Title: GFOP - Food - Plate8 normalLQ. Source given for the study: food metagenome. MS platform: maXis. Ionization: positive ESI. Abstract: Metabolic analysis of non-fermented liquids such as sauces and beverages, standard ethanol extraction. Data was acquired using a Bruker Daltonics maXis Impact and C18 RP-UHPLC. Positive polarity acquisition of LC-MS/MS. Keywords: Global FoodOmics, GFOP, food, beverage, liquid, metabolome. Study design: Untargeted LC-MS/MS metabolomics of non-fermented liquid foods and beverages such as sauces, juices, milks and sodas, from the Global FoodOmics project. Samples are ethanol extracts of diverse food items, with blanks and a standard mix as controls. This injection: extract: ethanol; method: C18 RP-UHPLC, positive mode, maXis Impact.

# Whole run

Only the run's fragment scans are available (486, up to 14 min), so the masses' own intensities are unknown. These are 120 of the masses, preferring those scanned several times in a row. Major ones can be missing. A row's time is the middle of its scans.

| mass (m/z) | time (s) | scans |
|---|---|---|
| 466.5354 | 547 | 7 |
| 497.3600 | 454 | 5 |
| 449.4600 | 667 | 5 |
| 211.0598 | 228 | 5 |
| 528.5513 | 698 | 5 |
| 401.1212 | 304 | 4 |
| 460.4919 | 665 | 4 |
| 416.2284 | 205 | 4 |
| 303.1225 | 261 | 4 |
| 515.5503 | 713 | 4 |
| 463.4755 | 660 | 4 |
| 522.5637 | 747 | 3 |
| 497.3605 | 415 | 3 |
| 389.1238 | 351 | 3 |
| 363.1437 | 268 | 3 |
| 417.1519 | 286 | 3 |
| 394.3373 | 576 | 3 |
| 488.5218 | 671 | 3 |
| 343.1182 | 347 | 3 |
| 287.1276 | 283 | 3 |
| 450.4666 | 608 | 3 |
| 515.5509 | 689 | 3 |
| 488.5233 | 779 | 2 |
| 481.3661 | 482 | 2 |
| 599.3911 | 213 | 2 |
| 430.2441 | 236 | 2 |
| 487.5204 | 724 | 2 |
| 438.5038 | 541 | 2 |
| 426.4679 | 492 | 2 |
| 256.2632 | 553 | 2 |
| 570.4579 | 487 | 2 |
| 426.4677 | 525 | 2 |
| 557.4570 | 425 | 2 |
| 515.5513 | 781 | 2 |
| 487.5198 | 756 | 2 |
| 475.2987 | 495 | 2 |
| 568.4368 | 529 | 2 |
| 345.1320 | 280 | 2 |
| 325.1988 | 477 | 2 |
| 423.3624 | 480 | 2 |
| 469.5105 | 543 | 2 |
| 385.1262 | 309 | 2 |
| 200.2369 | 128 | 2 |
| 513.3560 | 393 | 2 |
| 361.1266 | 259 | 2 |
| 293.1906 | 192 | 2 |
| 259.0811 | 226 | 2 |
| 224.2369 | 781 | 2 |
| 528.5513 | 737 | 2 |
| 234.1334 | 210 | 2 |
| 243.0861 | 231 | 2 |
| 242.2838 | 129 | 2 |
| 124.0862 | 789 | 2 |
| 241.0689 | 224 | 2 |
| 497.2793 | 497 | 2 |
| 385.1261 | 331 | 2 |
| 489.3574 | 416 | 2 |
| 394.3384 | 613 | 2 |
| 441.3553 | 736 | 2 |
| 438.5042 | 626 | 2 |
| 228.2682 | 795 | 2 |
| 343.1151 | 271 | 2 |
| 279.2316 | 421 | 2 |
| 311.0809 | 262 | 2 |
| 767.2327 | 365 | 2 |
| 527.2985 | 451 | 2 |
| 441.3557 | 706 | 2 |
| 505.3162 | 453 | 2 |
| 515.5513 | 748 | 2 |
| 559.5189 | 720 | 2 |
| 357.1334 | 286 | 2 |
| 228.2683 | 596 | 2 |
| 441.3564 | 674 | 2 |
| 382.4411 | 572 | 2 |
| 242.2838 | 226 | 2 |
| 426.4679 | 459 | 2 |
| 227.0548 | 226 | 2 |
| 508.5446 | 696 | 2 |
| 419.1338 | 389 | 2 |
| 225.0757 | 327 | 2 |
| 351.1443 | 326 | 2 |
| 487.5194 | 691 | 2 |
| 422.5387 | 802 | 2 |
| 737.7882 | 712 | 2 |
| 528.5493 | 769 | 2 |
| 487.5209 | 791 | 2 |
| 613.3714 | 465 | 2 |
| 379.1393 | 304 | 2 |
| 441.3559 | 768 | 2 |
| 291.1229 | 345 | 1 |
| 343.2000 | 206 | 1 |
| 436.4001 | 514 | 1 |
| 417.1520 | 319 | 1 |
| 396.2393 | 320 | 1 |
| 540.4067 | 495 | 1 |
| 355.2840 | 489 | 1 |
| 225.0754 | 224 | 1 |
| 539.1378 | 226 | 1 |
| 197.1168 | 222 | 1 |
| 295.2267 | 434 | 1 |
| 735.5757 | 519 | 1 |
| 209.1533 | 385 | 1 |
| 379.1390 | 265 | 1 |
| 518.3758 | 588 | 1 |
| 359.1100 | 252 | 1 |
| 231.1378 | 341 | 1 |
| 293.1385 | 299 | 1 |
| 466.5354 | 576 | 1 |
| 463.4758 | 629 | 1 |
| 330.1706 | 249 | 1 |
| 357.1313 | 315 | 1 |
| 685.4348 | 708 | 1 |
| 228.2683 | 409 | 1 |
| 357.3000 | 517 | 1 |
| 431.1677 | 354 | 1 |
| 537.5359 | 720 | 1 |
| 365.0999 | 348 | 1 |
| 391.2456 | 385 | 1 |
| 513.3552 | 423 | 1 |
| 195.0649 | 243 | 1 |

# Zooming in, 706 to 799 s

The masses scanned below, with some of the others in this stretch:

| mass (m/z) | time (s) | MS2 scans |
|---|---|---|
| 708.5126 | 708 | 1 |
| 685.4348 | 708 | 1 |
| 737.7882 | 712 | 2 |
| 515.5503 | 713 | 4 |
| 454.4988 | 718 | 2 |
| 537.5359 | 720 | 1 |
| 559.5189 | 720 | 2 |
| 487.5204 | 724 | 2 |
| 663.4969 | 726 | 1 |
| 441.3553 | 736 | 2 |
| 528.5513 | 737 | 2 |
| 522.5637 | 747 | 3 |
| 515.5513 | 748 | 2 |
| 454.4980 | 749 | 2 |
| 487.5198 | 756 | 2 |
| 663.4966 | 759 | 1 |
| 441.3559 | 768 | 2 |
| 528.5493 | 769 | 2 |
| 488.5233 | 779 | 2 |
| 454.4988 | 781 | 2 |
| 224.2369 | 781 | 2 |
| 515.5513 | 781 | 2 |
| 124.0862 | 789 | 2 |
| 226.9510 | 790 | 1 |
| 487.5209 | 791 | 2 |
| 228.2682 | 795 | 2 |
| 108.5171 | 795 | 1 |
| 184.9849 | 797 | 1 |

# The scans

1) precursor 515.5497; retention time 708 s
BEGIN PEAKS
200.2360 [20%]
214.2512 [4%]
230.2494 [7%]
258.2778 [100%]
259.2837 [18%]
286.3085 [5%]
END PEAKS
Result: Best ion formula, uncertain: C32H71N2O2+.
Assigned peaks:
200.2360 = C13H30N+
214.2512 = C14H32N+
258.2778 = C16H36NO+
286.3085 = C18H40NO+

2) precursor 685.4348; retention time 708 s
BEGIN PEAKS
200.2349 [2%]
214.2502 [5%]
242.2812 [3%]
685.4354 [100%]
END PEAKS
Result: Best ion formula, uncertain: C42H63NaO4P+. Another ion of the same compound would help confirm this.

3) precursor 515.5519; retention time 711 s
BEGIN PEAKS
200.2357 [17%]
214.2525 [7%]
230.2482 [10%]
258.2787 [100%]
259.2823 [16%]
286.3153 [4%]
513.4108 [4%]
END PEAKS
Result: Best ion formula, uncertain: C32H71N2O2+.
Assigned peaks:
200.2357 = C13H30N+
214.2525 = C14H32N+
258.2787 = C16H36NO+

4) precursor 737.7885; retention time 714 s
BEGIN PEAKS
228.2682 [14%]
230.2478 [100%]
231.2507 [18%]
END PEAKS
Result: Ranked ion formulas (unconfirmed): C48H101N2O2+ 0.09. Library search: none.

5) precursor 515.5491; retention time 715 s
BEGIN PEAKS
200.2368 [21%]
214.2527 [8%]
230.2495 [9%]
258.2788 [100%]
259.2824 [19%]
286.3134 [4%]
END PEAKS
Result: Best ion formula, uncertain: C32H71N2O2+.
Assigned peaks:
200.2368 = C13H30N+
214.2527 = C14H32N+
258.2788 = C16H36NO+

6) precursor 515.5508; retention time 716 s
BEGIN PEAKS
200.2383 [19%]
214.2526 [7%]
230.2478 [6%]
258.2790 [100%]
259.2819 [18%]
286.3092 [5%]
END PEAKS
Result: Best ion formula, uncertain: C32H71N2O2+.
Assigned peaks:
214.2526 = C14H32N+
230.2478 = C14H32NO+
258.2790 = C16H36NO+
286.3092 = C18H40NO+

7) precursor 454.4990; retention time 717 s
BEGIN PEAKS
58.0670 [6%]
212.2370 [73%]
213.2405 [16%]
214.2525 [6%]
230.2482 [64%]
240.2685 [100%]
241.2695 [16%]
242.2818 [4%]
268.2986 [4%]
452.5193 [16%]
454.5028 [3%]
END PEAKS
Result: Best ion formula, uncertain: C30H64NO+.
Assigned peaks:
212.2370 = C14H30N+
214.2525 = C14H32N+
240.2685 = C16H34N+
268.2986 = C18H38N+

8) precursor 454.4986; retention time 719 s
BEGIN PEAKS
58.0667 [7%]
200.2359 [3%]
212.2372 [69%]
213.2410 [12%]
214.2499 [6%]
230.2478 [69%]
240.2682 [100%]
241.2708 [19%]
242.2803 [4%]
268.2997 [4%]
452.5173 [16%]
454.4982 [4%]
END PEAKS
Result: Best ion formula, uncertain: C30H64NO+.
Assigned peaks:
212.2372 = C14H30N+
230.2478 = C14H32NO+
240.2682 = C16H34N+
268.2997 = C18H38N+
454.4982 = C30H64NO+ (precursor)

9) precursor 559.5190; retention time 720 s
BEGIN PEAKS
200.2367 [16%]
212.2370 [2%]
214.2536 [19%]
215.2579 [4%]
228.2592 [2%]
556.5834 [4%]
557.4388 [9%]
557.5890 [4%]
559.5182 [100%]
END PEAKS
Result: Composition C34H68N2NaO2+; not identified further. Another ion of the same compound would help confirm this.

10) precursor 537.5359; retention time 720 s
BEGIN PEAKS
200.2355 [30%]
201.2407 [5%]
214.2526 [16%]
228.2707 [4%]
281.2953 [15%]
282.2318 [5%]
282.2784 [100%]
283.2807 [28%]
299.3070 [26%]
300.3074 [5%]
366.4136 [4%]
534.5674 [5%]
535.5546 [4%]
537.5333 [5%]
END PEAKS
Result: [M+H]+ of C34H68N2O2; a weak lead is N-[2-(hexadecanoylamino)ethyl]hexadecanamide, CCCCCCCCCCCCCCCC(=O)NCCNC(=O)CCCCCCCCCCCCCCC or something close to it. Likely class: Fatty Acyls. A better scan would help confirm this.
Assigned peaks:
214.2526 = C14H32N+
281.2953 = C18H37N2+
282.2784 = C18H36NO+
537.5333 = C34H69N2O2+ (precursor)

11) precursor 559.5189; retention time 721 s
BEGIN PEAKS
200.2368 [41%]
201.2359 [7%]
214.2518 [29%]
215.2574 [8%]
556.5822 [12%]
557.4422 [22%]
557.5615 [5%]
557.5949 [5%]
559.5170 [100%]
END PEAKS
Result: Elutes with scan 10, and the two masses fit one molecule, C34H68N2O2, as [M+H]+ there and [M+Na]+ here. [M+Na]+ of C34H68N2O2; a weak lead is N-[2-(hexadecanoylamino)ethyl]hexadecanamide, CCCCCCCCCCCCCCCC(=O)NCCNC(=O)CCCCCCCCCCCCCCC or something close to it. Another ion of the same compound would help confirm this.
Assigned peaks:
200.2368 = C13H30N+
214.2518 = C14H32N+
559.5170 = C34H68N2NaO2+ (precursor)

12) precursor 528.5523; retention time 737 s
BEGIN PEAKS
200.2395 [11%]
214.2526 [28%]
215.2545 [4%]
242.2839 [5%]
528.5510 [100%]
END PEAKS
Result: Best ion formula, uncertain: C37H70N+.
Possible structures for C37H70N [M]+ (probability):
14% dodecyl-dimethyl-(1-phenylheptadecyl)azanium, CCCCCCCCCCCCCCCCC(c1ccccc1)[N+](C)(C)CCCCCCCCCCCC
86% other
Assigned peaks:
214.2526 = C14H32N+
242.2839 = C16H36N+
528.5510 = C37H70N+ (precursor)

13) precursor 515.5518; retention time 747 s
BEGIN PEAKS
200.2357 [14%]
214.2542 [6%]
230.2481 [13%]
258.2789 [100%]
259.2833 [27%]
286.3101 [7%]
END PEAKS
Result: Best ion formula, uncertain: C32H71N2O2+.
Assigned peaks:
200.2357 = C13H30N+
258.2789 = C16H36NO+
286.3101 = C18H40NO+

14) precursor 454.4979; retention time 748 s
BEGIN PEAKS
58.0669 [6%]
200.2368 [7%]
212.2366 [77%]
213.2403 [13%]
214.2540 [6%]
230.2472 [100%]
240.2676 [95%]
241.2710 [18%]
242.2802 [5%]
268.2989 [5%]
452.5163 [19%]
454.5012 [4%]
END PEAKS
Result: Best ion formula, uncertain: C30H64NO+.
Assigned peaks:
200.2368 = C13H30N+
212.2366 = C14H30N+
230.2472 = C14H32NO+
240.2676 = C16H34N+
268.2989 = C18H38N+
454.5012 = C30H64NO+ (precursor)

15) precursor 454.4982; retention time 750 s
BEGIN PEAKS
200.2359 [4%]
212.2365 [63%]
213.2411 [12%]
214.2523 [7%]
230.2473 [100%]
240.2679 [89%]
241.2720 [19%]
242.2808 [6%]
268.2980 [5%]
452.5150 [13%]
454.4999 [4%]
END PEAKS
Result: Best ion formula, uncertain: C30H64NO+.
Assigned peaks:
212.2365 = C14H30N+
214.2523 = C14H32N+
230.2473 = C14H32NO+
240.2679 = C16H34N+
268.2980 = C18H38N+
454.4999 = C30H64NO+ (precursor)

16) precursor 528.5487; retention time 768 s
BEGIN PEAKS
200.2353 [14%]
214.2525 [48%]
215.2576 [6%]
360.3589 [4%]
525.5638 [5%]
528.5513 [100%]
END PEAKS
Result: Ranked ion formulas (unconfirmed): C37H70N+ 0.14. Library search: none.

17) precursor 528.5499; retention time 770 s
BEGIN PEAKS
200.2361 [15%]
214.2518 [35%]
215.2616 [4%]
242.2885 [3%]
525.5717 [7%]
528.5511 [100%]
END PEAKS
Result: Best ion formula, uncertain: C37H70N+.
Assigned peaks:
200.2361 = C13H30N+
214.2518 = C14H32N+
528.5511 = C37H70N+ (precursor)

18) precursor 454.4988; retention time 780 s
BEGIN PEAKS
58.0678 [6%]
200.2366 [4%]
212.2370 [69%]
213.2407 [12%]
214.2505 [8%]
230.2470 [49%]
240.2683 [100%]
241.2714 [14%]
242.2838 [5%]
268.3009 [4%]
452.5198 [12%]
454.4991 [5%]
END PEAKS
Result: Best ion formula, uncertain: C30H64NO+.
Assigned peaks:
200.2366 = C13H30N+
212.2370 = C14H30N+
230.2470 = C14H32NO+
240.2683 = C16H34N+
242.2838 = C16H36N+
454.4991 = C30H64NO+ (precursor)

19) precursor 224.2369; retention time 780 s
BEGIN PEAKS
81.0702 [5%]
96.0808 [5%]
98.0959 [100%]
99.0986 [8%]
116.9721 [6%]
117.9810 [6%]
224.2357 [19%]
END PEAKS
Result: Composition C15H30N+; not identified further.
Assigned peaks:
81.0702 = C6H9+
96.0808 = C6H10N+
98.0959 = C6H12N+
224.2357 = C15H30N+ (precursor)

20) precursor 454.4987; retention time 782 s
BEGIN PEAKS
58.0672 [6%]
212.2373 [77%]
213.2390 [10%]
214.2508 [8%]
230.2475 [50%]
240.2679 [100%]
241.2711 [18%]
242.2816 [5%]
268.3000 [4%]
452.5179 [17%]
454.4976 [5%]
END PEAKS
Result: Best ion formula, uncertain: C30H64NO+.
Assigned peaks:
212.2373 = C14H30N+
230.2475 = C14H32NO+
240.2679 = C16H34N+
454.4976 = C30H64NO+ (precursor)

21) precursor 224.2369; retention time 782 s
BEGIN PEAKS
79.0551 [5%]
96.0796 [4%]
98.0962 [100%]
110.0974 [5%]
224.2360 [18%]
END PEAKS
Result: Ion C15H30N+, likely [M+H]+ of C15H29N; structure open.
Possible structures for C15H29N [M+H]+ (probability):
4% 6,8-diethyl-5-propyl-1,2,3,5,6,7,8,8a-octahydroindolizine, CCCC1C(CC)CC(CC)C2CCCN12
3% CCCCCCCCCCC1=NCCCC1 (in silico)
3% Pentadecanenitrile, CCCCCCCCCCCCCCC#N
90% other
Assigned peaks:
96.0796 = C6H10N+
98.0962 = C6H12N+
224.2360 = C15H30N+ (precursor)

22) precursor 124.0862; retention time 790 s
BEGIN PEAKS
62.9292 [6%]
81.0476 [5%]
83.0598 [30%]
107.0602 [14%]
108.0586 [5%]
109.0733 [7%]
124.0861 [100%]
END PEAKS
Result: Composition C6H10N3+; not identified further. Likely class: Diazines.
Assigned peaks:
83.0598 = C4H7N2+
107.0602 = C6H7N2+
124.0861 = C6H10N3+ (precursor)

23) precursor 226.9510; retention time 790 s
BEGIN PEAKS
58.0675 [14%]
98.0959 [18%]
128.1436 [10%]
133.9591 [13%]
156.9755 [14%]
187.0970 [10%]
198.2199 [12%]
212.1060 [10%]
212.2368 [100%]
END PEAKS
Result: No confident formula. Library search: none.

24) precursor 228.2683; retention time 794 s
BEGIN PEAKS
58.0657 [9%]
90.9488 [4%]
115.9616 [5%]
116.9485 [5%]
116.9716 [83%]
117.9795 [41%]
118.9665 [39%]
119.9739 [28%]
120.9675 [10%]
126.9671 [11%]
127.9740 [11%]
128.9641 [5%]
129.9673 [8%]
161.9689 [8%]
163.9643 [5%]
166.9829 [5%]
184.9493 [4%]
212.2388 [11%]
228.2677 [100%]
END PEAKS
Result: Likely inorganic or metal-containing ion.

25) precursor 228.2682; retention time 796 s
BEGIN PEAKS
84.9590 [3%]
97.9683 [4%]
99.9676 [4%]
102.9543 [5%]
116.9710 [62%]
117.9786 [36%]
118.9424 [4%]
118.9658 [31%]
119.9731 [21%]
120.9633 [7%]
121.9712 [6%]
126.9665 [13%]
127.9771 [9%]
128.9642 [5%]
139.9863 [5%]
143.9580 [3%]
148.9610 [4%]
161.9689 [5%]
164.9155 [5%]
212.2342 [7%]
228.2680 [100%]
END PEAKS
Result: Likely inorganic or metal-containing ion.

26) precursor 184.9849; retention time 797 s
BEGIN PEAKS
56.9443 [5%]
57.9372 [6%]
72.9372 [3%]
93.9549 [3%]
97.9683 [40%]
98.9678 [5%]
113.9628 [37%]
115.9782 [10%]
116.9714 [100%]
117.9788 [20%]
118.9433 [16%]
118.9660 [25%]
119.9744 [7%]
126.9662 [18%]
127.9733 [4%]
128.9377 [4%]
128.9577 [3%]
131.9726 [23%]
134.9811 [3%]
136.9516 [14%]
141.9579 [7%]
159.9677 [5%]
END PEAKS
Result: Likely inorganic or metal-containing ion.

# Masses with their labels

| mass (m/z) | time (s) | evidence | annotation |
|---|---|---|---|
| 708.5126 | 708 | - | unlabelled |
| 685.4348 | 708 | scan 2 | tentatively C42H63NaO4P+ |
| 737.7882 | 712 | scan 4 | unlabelled |
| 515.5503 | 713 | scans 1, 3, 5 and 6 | tentatively C32H71N2O2+ |
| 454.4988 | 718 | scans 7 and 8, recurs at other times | tentatively C30H64NO+ (perhaps background, or a peak's tail) |
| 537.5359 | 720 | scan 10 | tentatively N-[2-(hexadecanoylamino)ethyl]hexadecanamide or an isomer, C34H68N2O2 [M+H]+, usually a lab contaminant |
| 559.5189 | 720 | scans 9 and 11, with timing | probably [M+Na]+ of the molecule that gives 537.5359 (tentatively N-[2-(hexadecanoylamino)ethyl]hexadecanamide or an isomer), usually a lab contaminant |
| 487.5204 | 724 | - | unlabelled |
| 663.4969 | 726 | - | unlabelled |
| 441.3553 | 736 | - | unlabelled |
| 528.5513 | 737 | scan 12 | tentatively C37H70N+ |
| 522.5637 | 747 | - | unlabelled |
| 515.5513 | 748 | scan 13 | tentatively C32H71N2O2+ |
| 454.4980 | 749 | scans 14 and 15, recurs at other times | tentatively C30H64NO+ (perhaps background, or a peak's tail) |
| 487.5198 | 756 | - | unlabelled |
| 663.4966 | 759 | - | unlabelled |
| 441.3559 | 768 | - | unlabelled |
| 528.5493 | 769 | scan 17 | tentatively C37H70N+ |
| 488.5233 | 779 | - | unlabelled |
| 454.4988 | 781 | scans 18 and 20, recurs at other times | tentatively C30H64NO+ (perhaps background, or a peak's tail) |
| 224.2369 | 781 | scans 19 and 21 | probably C15H29N [M+H]+ |
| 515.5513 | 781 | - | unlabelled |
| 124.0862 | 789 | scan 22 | C6H10N3+ |
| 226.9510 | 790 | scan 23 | unlabelled |
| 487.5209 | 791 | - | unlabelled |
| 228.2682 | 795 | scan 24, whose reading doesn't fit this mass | unlabelled |
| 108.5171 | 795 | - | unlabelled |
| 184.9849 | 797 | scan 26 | probably an inorganic or metal-containing ion |

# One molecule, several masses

- At 720 s, 2 masses probably come from one molecule, tentatively N-[2-(hexadecanoylamino)ethyl]hexadecanamide or an isomer (C34H68N2O2), usually a lab contaminant: 537.5359 [M+H]+ and 559.5189 [M+Na]+.